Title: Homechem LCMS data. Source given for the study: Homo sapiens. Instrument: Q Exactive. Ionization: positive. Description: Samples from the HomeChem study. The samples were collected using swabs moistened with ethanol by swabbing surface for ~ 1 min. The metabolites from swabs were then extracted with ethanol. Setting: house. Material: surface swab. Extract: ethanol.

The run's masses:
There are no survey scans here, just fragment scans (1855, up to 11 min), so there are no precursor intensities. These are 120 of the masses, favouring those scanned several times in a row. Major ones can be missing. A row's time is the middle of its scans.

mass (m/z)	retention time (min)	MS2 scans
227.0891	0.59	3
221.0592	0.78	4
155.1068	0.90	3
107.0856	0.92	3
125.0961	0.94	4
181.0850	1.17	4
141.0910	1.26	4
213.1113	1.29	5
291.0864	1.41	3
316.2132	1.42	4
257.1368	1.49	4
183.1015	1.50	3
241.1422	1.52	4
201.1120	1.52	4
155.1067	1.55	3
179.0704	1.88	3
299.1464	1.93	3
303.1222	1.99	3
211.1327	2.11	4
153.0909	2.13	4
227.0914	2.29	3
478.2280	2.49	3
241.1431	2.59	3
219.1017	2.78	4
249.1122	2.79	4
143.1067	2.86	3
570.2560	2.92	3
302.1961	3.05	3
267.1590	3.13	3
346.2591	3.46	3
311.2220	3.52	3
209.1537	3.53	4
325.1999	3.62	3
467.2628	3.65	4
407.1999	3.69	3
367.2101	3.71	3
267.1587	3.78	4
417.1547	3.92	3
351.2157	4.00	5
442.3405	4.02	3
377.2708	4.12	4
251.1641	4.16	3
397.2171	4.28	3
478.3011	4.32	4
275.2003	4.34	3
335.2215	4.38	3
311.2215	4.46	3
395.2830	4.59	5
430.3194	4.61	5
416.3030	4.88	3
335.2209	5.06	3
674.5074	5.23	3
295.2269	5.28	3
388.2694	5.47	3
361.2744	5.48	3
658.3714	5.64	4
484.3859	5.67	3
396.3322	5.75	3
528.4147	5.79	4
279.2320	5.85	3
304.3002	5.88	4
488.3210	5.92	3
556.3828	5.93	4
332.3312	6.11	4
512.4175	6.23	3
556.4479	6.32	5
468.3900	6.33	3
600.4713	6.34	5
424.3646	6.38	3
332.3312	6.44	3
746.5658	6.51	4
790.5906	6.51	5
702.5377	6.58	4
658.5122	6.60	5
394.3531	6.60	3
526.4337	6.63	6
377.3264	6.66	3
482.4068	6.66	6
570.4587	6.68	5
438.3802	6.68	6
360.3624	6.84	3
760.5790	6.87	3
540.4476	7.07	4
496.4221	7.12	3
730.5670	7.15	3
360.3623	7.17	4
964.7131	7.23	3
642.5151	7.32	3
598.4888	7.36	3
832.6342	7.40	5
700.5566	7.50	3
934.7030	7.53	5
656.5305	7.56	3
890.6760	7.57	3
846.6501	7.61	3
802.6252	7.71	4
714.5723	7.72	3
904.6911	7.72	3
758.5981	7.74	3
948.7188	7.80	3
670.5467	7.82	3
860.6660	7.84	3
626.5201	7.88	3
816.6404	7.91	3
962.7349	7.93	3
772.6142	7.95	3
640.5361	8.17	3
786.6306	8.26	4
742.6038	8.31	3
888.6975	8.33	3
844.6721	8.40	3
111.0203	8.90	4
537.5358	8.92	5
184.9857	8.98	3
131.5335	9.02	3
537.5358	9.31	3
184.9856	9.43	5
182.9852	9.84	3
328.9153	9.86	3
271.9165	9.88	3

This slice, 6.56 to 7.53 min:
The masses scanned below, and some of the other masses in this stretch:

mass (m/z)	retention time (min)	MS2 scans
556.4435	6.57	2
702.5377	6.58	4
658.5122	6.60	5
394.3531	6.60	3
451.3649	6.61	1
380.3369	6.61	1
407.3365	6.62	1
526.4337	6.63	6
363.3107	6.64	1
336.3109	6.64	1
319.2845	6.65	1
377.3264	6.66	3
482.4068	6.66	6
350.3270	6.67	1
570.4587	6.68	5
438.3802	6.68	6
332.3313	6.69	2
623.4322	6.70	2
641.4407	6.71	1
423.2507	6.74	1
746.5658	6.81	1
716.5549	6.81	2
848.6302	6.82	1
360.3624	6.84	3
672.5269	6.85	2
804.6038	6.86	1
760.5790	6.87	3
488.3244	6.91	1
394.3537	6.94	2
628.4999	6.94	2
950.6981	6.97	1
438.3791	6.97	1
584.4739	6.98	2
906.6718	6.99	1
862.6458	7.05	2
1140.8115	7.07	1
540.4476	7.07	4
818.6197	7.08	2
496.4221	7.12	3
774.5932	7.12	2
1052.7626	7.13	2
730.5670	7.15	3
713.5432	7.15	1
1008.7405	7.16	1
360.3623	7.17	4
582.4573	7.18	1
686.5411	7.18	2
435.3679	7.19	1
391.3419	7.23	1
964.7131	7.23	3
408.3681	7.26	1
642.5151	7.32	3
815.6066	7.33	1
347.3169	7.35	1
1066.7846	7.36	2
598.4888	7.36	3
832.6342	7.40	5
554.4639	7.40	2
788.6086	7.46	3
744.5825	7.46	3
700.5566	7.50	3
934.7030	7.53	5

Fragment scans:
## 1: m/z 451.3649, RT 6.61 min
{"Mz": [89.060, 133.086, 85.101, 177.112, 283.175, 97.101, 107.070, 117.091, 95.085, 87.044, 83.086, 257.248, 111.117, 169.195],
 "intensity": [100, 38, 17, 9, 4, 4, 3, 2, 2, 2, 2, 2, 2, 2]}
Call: Likely formula C24H50O7 ([M+H]+, ion C24H51O7+). Class: Organooxygen compounds.
Assigned peaks: 283.175 C12H27O7+ (C12H24 lost); 85.101 C6H13+

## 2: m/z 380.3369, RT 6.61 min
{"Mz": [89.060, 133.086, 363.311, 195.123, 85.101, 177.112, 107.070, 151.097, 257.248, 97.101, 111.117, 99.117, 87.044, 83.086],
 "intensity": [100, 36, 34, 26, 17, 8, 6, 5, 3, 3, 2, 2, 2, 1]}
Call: [M+NH4]+ of C20H42O5; probably 3,6,9,12-Tetraoxatetracosan-1-ol, CCCCCCCCCCCCOCCOCCOCCOCCO or a near isomer. Class: Organooxygen compounds.
Assigned peaks: 363.311 C20H43O5+ (NH3 lost); 195.123 C8H19O5+ (C12H27N lost); 151.097 C6H15O4+; 107.070 C4H11O3+; 85.101 C6H13+

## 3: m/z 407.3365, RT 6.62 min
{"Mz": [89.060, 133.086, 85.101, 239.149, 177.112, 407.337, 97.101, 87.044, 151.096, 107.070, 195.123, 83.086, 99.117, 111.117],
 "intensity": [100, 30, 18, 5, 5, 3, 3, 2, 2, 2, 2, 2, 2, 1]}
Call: [M+H]+ of Laureth-5 (C22H46O6); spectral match. CCCCCCCCCCCCOCCOCCOCCOCCOCCO Branching and double-bond position are not determined by this spectrum. (Organic oxygen compounds > Organooxygen compounds).
Assigned peaks: 407.337 C22H47O6+ precursor; 239.149 C10H23O6+ (C12H24 lost); 195.123 C8H19O5+; 151.096 C6H15O4+; 111.117 C8H15+; 99.117 C7H15+; 97.101 C7H13+; 87.044 C4H7O2+; 85.101 C6H13+; 83.086 C6H11+

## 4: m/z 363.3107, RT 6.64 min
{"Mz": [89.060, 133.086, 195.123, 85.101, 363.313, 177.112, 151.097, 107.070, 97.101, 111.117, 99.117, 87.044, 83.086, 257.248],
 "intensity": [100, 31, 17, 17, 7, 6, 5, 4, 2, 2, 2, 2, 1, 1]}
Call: Comes out with scan 2, and together they fit one molecule, C20H42O5, as [M+NH4]+ there and [M+H]+ here. So this ion is probably C20H43O5+.
Assigned peaks: 363.313 C20H43O5+ precursor; 195.123 C8H19O5+ (C12H24 lost); 151.097 C6H15O4+; 107.070 C4H11O3+; 85.101 C6H13+

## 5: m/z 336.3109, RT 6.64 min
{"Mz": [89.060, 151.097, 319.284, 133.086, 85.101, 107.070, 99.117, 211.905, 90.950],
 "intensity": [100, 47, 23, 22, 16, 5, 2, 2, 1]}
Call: [M+NH4]+ of C18H38O4; probably Triethylene Glycol Monododecyl Ether, CCCCCCCCCCCCOCCOCCOCCO or a near isomer. Class: Organooxygen compounds.
Assigned peaks: 319.284 C18H39O4+ (NH3 lost); 151.097 C6H15O4+ (C12H27N lost); 107.070 C4H11O3+; 85.101 C6H13+

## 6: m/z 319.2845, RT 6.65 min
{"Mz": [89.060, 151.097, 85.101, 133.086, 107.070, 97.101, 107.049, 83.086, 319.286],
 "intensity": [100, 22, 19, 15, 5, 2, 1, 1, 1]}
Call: Comes out with scan 5, and together they fit one molecule, C18H38O4, as [M+NH4]+ there and [M+H]+ here. Formula C18H38O4, ion [M+H]+. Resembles Triethylene Glycol Monododecyl Ether (CCCCCCCCCCCCOCCOCCOCCO) but not peak for peak; possibly an isomer. Chain isomers are possible.
Assigned peaks: 319.286 C18H39O4+ precursor; 151.097 C6H15O4+ (C12H24 lost); 107.070 C4H11O3+; 97.101 C7H13+; 85.101 C6H13+

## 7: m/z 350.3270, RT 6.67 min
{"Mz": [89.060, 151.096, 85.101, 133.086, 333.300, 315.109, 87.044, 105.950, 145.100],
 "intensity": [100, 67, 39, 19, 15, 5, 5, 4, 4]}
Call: Likely formula C19H40O4 ([M+NH4]+, ion C19H44NO4+). Class: Organooxygen compounds.
Assigned peaks: 333.300 C19H41O4+ (NH3 lost); 151.096 C6H15O4+ (C13H29N lost); 87.044 C4H7O2+; 85.101 C6H13+
Structure candidates for C19H40O4 [M+NH4]+, most likely first: 2-[2-(2-tridecoxyethoxy)ethoxy]ethanol, CCCCCCCCCCCCCOCCOCCOCCO: 46%; 2-[2-[2-(11-methyldodecoxy)ethoxy]ethoxy]ethanol, CC(C)CCCCCCCCCCOCCOCCOCCO: 5%; CCCCCCCCCCCCOCCCOCCOCCO (in silico): 3%; none of these: 46%

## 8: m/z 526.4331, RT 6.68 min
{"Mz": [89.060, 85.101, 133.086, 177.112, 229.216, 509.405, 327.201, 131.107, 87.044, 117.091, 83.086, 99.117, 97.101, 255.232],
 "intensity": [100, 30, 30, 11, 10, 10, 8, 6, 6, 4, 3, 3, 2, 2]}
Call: Likely formula C27H56O8 ([M+NH4]+, ion C27H60NO8+). Class: Organooxygen compounds.
Assigned peaks: 509.405 C27H57O8+ (NH3 lost); 327.201 C14H31O8+ (C13H29N lost); 229.216 C14H29O2+; 131.107 C7H15O2+; 87.044 C4H7O2+; 85.101 C6H13+
Structure candidates for C27H56O8 [M+NH4]+, most likely first: CCCCCCCCCCCCCOCCOCCOCCOCCOCCOCCOCCO: 19%; CCCCCCCCCCCC(C)OCCOCCOCCOCCOCCOCCOCCO (in silico): 10%; none of these: 71%

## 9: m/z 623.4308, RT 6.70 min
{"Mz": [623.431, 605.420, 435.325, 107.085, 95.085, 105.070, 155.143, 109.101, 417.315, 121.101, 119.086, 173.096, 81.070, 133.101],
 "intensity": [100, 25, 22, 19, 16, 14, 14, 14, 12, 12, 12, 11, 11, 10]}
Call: The ion is C39H59O6+.
Assigned peaks: 623.431 C39H59O6+ precursor; 605.420 C39H57O5+ (H2O lost); 435.325 C30H43O2+ (C9H16O4 lost); 417.315 C30H41O+; 173.096 C12H13O+; 155.143 C10H19O+; 133.101 C10H13+; 121.101 C9H13+; 119.086 C9H11+; 109.101 C8H13+; 107.085 C8H11+; 105.070 C8H9+; 95.085 C7H11+; 81.070 C6H9+

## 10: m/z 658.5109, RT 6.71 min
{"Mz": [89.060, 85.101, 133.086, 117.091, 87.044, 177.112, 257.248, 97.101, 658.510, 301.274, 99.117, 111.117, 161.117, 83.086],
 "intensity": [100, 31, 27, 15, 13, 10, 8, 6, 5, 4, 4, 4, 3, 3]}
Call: Level 3: related to the [M+NH4]+ ion of Polidocanol, CCCCCCCCCCCCOCCOCCOCCOCCOCCOCCOCCOCCOCCO, with +C3H6O (+58.0419 Da). Formula C33H68O11, [M+NH4]+. The formula is firmer than the structure.
Assigned peaks: 658.510 C33H72NO11+ precursor; 301.274 C18H37O3+; 257.248 C16H33O2+; 177.112 C8H17O4+; 161.117 C8H17O3+; 133.086 C6H13O3+; 117.091 C6H13O2+; 111.117 C8H15+; 99.117 C7H15+; 97.101 C7H13+; 89.060 C4H9O2+; 87.044 C4H7O2+; 85.101 C6H13+; 83.086 C6H11+

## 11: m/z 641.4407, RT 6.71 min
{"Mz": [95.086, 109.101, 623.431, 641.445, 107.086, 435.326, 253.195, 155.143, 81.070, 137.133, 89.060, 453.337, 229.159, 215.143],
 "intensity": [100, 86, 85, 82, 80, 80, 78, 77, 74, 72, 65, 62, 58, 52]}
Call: The ion is C39H61O7+.
Assigned peaks: 641.445 C39H61O7+ precursor; 623.431 C39H59O6+ (H2O lost); 453.337 C30H45O3+ (C9H16O4 lost); 435.326 C30H43O2+; 253.195 C19H25+; 229.159 C16H21O+; 215.143 C15H19O+; 155.143 C10H19O+; 137.133 C10H17+; 109.101 C8H13+; 107.086 C8H11+; 95.086 C7H11+; 81.070 C6H9+

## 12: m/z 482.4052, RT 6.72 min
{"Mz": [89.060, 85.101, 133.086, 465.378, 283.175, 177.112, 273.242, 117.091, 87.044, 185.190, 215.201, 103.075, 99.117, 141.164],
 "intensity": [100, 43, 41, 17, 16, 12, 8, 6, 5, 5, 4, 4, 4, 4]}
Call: Likely formula C25H52O7 ([M+NH4]+, ion C25H56NO7+). Class: Organooxygen compounds.
Assigned peaks: 465.378 C25H53O7+ (NH3 lost); 283.175 C12H27O7+ (C13H29N lost); 215.201 C13H27O2+; 185.190 C12H25O+; 117.091 C6H13O2+; 103.075 C5H11O2+; 87.044 C4H7O2+; 85.101 C6H13+

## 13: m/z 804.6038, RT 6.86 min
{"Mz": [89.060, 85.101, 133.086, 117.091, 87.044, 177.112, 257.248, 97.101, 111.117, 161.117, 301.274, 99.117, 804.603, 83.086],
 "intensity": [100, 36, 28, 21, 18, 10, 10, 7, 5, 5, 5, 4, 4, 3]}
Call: Likely formula C40H82O14 ([M+NH4]+, ion C40H86NO14+). Class: Organooxygen compounds.
Assigned peaks: 804.603 C40H86NO14+ precursor; 301.274 C18H37O3+; 257.248 C16H33O2+; 177.112 C8H17O4+; 161.117 C8H17O3+; 133.086 C6H13O3+; 117.091 C6H13O2+; 111.117 C8H15+; 99.117 C7H15+; 97.101 C7H13+; 89.060 C4H9O2+; 87.044 C4H7O2+; 85.101 C6H13+
Structure candidates for C40H82O14 [M+NH4]+, most likely first: CCCCCCCCCCCCCCOCCOCCOCCOCCOCCOCCOCCOCCOCCOCCOCCOCCOCCO: 49%; none of these: 51%

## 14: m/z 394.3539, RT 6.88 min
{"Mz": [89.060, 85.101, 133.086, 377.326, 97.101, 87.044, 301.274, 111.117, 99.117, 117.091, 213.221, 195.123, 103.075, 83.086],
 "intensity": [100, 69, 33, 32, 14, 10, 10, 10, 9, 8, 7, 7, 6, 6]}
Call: Likely formula C21H44O5 ([M+NH4]+, ion C21H48NO5+). Class: Organooxygen compounds.
Assigned peaks: 377.326 C21H45O5+ (NH3 lost); 301.274 C18H37O3+; 213.221 C14H29O+; 195.123 C8H19O5+ (C13H29N lost); 117.091 C6H13O2+; 111.117 C8H15+; 103.075 C5H11O2+; 99.117 C7H15+; 97.101 C7H13+; 87.044 C4H7O2+; 85.101 C6H13+; 83.086 C6H11+
Structure candidates for C21H44O5 [M+NH4]+, most likely first: 2-[2-[2-(2-tridecoxyethoxy)ethoxy]ethoxy]ethanol, CCCCCCCCCCCCCOCCOCCOCCOCCO: 27%; CCCCCCCCCCCCOCCCOCCOCCOCCO (in silico): 4%; none of these: 69%

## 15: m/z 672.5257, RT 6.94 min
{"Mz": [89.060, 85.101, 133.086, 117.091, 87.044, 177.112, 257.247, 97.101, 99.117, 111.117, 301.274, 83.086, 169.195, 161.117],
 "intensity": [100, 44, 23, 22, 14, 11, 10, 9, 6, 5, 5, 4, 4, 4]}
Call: Likely formula C34H70O11 ([M+NH4]+, ion C34H74NO11+).
Assigned peaks: 301.274 C18H37O3+; 257.247 C16H33O2+; 177.112 C8H17O4+; 169.195 C12H25+; 161.117 C8H17O3+; 133.086 C6H13O3+; 117.091 C6H13O2+; 111.117 C8H15+; 99.117 C7H15+; 97.101 C7H13+; 89.060 C4H9O2+; 87.044 C4H7O2+; 85.101 C6H13+; 83.086 C6H11+

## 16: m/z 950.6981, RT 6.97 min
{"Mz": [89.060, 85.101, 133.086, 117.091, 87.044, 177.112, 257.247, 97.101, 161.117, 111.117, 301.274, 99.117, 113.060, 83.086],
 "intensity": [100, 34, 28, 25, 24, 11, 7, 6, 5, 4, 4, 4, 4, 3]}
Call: Likely formula C47H96O17 ([M+NH4]+, ion C47H100NO17+). Class: Organooxygen compounds.
Assigned peaks: 257.247 C16H33O2+; 177.112 C8H17O4+; 161.117 C8H17O3+; 133.086 C6H13O3+; 117.091 C6H13O2+; 97.101 C7H13+; 89.060 C4H9O2+; 87.044 C4H7O2+; 85.101 C6H13+
Structure candidates for C47H96O17 [M+NH4]+, most likely first: CCCCCCCCCCCCCCCOCCOCCOCCOCCOCCOCCOCCOCCOCCOCCOCCOCCOCCOCCOCCOCCO: 29%; none of these: 71%

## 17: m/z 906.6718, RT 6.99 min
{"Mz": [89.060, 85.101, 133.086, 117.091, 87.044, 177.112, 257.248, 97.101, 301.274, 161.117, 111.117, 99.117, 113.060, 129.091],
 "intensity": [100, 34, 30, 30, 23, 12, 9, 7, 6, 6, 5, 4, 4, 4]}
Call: Likely formula C45H92O16 ([M+NH4]+, ion C45H96NO16+).
Assigned peaks: 301.274 C18H37O3+; 257.248 C16H33O2+; 177.112 C8H17O4+; 161.117 C8H17O3+; 133.086 C6H13O3+; 117.091 C6H13O2+; 111.117 C8H15+; 99.117 C7H15+; 97.101 C7H13+; 89.060 C4H9O2+; 87.044 C4H7O2+; 85.101 C6H13+
Structure candidates for C45H92O16 [M+NH4]+, most likely first: CCCCCCCCCCCCCCCOCCOCCOCCOCCOCCOCCOCCOCCOCCOCCOCCOCCOCCOCCOCCO: 22%; none of these: 78%

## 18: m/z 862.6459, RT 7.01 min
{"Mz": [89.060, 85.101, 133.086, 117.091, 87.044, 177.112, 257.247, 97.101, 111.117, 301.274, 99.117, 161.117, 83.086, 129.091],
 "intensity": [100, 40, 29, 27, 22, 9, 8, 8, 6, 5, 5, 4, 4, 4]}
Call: Likely formula C43H88O15 ([M+NH4]+, ion C43H92NO15+). Class: Organooxygen compounds.
Assigned peaks: 301.274 C18H37O3+; 257.247 C16H33O2+; 177.112 C8H17O4+; 161.117 C8H17O3+; 133.086 C6H13O3+; 117.091 C6H13O2+; 111.117 C8H15+; 99.117 C7H15+; 97.101 C7H13+; 89.060 C4H9O2+; 87.044 C4H7O2+; 85.101 C6H13+

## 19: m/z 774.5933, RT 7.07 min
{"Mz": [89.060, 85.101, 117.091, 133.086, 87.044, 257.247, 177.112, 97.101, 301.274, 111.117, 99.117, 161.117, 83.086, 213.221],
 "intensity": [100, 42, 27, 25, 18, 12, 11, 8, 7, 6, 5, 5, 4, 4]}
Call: Likely formula C39H80O13 ([M+NH4]+, ion C39H84NO13+). Class: Organooxygen compounds.
Assigned peaks: 301.274 C18H37O3+; 257.247 C16H33O2+; 177.112 C8H17O4+; 161.117 C8H17O3+; 133.086 C6H13O3+; 117.091 C6H13O2+; 111.117 C8H15+; 99.117 C7H15+; 97.101 C7H13+; 89.060 C4H9O2+; 87.044 C4H7O2+; 85.101 C6H13+; 83.086 C6H11+
Structure candidates for C39H80O13 [M+NH4]+, most likely first: CCCCCCCCCCCCCCCOCCOCCOCCOCCOCCOCCOCCOCCOCCOCCOCCOCCO: 49%; none of these: 51%

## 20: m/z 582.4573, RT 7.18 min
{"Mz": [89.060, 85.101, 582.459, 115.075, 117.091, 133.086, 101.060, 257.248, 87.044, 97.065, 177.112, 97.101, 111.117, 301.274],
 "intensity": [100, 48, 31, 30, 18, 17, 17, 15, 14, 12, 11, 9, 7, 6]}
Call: Likely formula C30H60O9 ([M+NH4]+, ion C30H64NO9+).
Assigned peaks: 582.459 C30H64NO9+ precursor; 301.274 C18H37O3+; 257.248 C16H33O2+; 177.112 C8H17O4+; 133.086 C6H13O3+; 117.091 C6H13O2+; 115.075 C6H11O2+; 111.117 C8H15+; 101.060 C5H9O2+; 97.101 C7H13+; 97.065 C6H9O+; 89.060 C4H9O2+; 87.044 C4H7O2+; 85.101 C6H13+
Structure candidates, most likely first: C=COCCOCCOCCOCCOCCOCCOCCOCCOCCCCCCCCCCCC as [M+NH4]+: 9%; CCCCCCCCCCCCOCCOCCOCCOCCOCCOCCOCCOCCOCCN as [M+H]+: 8%; CCCCCCCCCCCCOCCOCCOCCOCCOCCOCCOCC1COC(C)(C)O1 as [M+NH4]+ (in silico): 3%; none of these: 80%

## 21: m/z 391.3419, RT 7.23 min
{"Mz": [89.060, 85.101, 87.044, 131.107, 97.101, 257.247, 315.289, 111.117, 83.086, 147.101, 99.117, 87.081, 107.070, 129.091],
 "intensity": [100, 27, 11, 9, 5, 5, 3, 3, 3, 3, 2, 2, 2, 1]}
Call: Likely formula C22H46O5 ([M+H]+, ion C22H47O5+). Class: Organooxygen compounds.
Assigned peaks: 257.247 C16H33O2+ (C6H14O3 lost); 131.107 C7H15O2+; 97.101 C7H13+; 87.044 C4H7O2+; 85.101 C6H13+
Structure candidates for C22H46O5 [M+H]+, most likely first: CCCCCCCCCCCCOCCOCCOCC(C)OCC(C)O (in silico): 13%; CCCCCCCCCCCCOCC(C)OCC(C)OCCOCCO: 11%; none of these: 76%

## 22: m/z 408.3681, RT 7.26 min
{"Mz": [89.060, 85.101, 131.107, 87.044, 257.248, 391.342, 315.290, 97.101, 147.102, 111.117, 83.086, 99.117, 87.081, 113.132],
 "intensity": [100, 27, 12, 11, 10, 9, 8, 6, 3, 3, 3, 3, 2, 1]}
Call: Comes out with scan 21, and the two masses fit one molecule, C22H46O5, as [M+H]+ there and [M+NH4]+ here. So this ion is probably C22H50NO5+.
Assigned peaks: 391.342 C22H47O5+ (NH3 lost); 315.290 C19H39O3+; 131.107 C7H15O2+; 97.101 C7H13+; 87.044 C4H7O2+; 85.101 C6H13+
Structure candidates for C22H46O5 [M+NH4]+, most likely first: CCCCCCCCCCCCOCCOCCOCC(C)OCC(C)O (in silico): 5%; 2-[2-[2-(2-tetradecoxyethoxy)ethoxy]ethoxy]ethanol, CCCCCCCCCCCCCCOCCOCCOCCOCCO: 5%; none of these: 90%

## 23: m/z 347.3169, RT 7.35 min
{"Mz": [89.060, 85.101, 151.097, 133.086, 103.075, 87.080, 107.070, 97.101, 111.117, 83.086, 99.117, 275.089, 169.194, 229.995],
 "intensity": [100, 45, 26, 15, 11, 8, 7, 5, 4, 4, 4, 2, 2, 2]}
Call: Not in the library, but it fragments like Triethylene Glycol Monododecyl Ether (CCCCCCCCCCCCOCCOCCOCCO) offset by +28.0313 = +C2H4. Ion C20H43O4+, neutral C20H42O4. Suggests C2H4 more (chain two carbons longer, or two methyls). The scaffold is a hypothesis.
Assigned peaks: 151.097 C6H15O4+ (C14H28 lost); 107.070 C4H11O3+; 99.117 C7H15+; 97.101 C7H13+; 85.101 C6H13+

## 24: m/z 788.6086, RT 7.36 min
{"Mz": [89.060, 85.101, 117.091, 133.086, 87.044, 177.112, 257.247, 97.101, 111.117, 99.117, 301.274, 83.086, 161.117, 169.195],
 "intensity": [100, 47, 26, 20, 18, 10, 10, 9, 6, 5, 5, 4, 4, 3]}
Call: Likely formula C40H82O13 ([M+NH4]+, ion C40H86NO13+). Class: Organooxygen compounds.
Assigned peaks: 301.274 C18H37O3+; 257.247 C16H33O2+; 177.112 C8H17O4+; 133.086 C6H13O3+; 117.091 C6H13O2+; 111.117 C8H15+; 99.117 C7H15+; 97.101 C7H13+; 89.060 C4H9O2+; 87.044 C4H7O2+; 85.101 C6H13+; 83.086 C6H11+

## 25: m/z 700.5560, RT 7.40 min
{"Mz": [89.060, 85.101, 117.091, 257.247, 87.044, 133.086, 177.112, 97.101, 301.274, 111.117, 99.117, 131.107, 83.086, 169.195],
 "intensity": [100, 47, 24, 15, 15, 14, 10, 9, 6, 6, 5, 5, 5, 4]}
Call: Likely formula C36H74O11 ([M+NH4]+, ion C36H78NO11+). Class: Organooxygen compounds.
Assigned peaks: 301.274 C18H37O3+; 257.247 C16H33O2+; 177.112 C8H17O4+; 133.086 C6H13O3+; 131.107 C7H15O2+; 117.091 C6H13O2+; 111.117 C8H15+; 99.117 C7H15+; 97.101 C7H13+; 89.060 C4H9O2+; 87.044 C4H7O2+; 85.101 C6H13+; 83.086 C6H11+
Structure candidates for C36H74O11 [M+NH4]+, most likely first: CCCCCCCCCCCCCCCCOCCOCCOCCOCCOCCOCCOCCOCCOCCOCCO: 50%; none of these: 50%

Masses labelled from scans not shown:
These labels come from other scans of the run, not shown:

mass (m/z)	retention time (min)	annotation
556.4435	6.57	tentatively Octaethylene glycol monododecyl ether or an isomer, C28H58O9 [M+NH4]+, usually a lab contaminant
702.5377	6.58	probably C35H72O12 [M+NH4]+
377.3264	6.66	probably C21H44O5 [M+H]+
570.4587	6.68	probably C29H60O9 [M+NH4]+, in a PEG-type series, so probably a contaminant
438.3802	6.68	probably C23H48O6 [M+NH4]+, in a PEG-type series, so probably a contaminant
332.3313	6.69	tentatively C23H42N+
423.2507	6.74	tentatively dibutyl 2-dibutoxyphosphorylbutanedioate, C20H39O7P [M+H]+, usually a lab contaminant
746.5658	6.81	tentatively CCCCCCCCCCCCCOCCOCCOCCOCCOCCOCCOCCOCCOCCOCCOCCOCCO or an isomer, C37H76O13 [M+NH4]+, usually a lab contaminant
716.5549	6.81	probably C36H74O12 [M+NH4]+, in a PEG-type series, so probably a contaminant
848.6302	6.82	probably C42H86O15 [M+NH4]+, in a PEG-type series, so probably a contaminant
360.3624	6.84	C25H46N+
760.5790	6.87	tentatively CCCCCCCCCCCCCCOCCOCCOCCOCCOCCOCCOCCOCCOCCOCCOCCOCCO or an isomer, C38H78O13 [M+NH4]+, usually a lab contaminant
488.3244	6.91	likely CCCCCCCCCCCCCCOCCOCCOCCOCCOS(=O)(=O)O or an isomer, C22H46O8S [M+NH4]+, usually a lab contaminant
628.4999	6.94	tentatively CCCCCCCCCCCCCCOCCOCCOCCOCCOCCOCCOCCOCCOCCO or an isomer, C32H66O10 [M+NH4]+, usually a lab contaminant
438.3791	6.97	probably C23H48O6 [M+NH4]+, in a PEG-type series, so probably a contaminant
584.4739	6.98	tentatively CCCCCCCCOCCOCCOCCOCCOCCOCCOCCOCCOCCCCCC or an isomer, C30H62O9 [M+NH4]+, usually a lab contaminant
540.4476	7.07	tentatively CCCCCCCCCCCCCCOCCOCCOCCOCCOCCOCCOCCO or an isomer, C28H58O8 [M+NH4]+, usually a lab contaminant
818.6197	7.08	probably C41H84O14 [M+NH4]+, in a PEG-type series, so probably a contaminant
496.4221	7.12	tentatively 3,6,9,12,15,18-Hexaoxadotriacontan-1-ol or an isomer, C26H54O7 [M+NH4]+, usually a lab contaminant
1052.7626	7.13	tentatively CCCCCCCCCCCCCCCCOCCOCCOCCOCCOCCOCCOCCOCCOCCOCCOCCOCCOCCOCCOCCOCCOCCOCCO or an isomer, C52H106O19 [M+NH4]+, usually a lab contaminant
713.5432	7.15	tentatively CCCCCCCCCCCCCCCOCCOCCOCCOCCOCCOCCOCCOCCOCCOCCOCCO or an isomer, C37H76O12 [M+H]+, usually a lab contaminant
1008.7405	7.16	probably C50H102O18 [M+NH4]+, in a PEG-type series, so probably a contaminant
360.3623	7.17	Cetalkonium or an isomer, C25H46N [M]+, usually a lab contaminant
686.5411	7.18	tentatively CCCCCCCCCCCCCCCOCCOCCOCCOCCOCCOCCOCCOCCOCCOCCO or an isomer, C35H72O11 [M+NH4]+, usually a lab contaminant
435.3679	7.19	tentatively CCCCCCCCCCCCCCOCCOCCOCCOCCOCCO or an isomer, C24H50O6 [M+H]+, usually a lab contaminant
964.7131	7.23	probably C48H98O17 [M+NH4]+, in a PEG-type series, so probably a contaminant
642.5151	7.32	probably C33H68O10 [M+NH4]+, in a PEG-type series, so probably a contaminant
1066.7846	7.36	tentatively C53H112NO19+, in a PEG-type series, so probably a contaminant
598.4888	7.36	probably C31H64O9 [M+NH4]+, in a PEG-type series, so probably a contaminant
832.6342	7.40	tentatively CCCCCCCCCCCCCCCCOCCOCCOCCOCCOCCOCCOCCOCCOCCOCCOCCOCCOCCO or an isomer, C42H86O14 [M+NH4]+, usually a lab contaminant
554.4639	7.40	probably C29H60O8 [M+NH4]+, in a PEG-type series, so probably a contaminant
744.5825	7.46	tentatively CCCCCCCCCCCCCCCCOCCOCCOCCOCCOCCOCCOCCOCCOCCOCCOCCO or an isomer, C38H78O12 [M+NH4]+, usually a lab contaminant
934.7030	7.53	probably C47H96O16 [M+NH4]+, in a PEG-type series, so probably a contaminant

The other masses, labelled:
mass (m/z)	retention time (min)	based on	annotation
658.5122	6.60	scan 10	probably C33H68O11 [M+NH4]+
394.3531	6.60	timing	probably [M+NH4]+ of the molecule that gives 377.3264 (C21H44O5)
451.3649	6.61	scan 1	probably C24H50O7 [M+H]+
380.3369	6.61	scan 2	likely 3,6,9,12-Tetraoxatetracosan-1-ol or an isomer, C20H42O5 [M+NH4]+, usually a lab contaminant
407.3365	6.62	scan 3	putatively Laureth-5 or an isomer, C22H46O6 [M+H]+, usually a lab contaminant
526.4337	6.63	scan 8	probably C27H56O8 [M+NH4]+, in a PEG-type series, so probably a contaminant
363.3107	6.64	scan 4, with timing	probably [M+H]+ of the molecule that gives 380.3369 (likely 3,6,9,12-Tetraoxatetracosan-1-ol or an isomer), usually a lab contaminant
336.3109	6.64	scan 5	likely Triethylene Glycol Monododecyl Ether or an isomer, C18H38O4 [M+NH4]+, usually a lab contaminant
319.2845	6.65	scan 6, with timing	probably [M+H]+ of the molecule that gives 336.3109 (likely Triethylene Glycol Monododecyl Ether or an isomer), usually a lab contaminant
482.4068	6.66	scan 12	probably C25H52O7 [M+NH4]+, in a PEG-type series, so probably a contaminant
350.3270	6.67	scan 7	probably C19H40O4 [M+NH4]+, in a PEG-type series, so probably a contaminant
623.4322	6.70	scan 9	C39H59O6+
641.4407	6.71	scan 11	C39H61O7+
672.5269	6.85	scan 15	probably C34H70O11 [M+NH4]+, in a PEG-type series, so probably a contaminant
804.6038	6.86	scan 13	probably C40H82O14 [M+NH4]+, in a PEG-type series, so probably a contaminant
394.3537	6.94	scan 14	probably C21H44O5 [M+NH4]+, in a PEG-type series, so probably a contaminant
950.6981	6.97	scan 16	probably C47H96O17 [M+NH4]+, in a PEG-type series, so probably a contaminant
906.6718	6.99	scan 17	probably C45H92O16 [M+NH4]+, in a PEG-type series, so probably a contaminant
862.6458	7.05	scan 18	probably C43H88O15 [M+NH4]+, in a PEG-type series, so probably a contaminant
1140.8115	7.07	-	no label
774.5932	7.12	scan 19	probably C39H80O13 [M+NH4]+, in a PEG-type series, so probably a contaminant
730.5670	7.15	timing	probably [M+NH4]+ of the molecule that gives 713.5432 (C37H76O12), usually a lab contaminant
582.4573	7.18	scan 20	probably C30H60O9 [M+NH4]+
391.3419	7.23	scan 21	probably C22H46O5 [M+H]+
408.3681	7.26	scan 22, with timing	probably [M+NH4]+ of the molecule that gives 391.3419 (C22H46O5)
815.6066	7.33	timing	probably [M+H]+ of the molecule that gives 832.6342 (C42H86O14), usually a lab contaminant
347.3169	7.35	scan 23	C20H43O4+
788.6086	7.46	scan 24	probably C40H82O13 [M+NH4]+, in a PEG-type series, so probably a contaminant
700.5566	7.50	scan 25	probably C36H74O11 [M+NH4]+, in a PEG-type series, so probably a contaminant

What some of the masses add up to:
- At 6.61 min, 2 masses probably come from one molecule, likely 3,6,9,12-Tetraoxatetracosan-1-ol or an isomer (C20H42O5), usually a lab contaminant: 380.3369 [M+NH4]+ and 363.3107 [M+H]+.
- At 6.64 min, 2 masses probably come from one molecule, likely Triethylene Glycol Monododecyl Ether or an isomer (C18H38O4), usually a lab contaminant: 336.3109 [M+NH4]+ and 319.2845 [M+H]+.
- At 6.66 min, 2 masses probably come from one molecule, C21H44O5: 377.3264 [M+H]+ and 394.3531 [M+NH4]+.
- At 7.15 min, 2 masses probably come from one molecule, tentatively CCCCCCCCCCCCCCCOCCOCCOCCOCCOCCOCCOCCOCCOCCOCCOCCO or an isomer (C37H76O12), usually a lab contaminant: 713.5432 [M+H]+ and 730.5670 [M+NH4]+.
- At 7.23 min, 2 masses probably come from one molecule, C22H46O5: 391.3419 [M+H]+ and 408.3681 [M+NH4]+.
- At 7.40 min, 2 masses probably come from one molecule, tentatively CCCCCCCCCCCCCCCCOCCOCCOCCOCCOCCOCCOCCOCCOCCOCCOCCOCCOCCO or an isomer (C42H86O14), usually a lab contaminant: 832.6342 [M+NH4]+ and 815.6066 [M+H]+.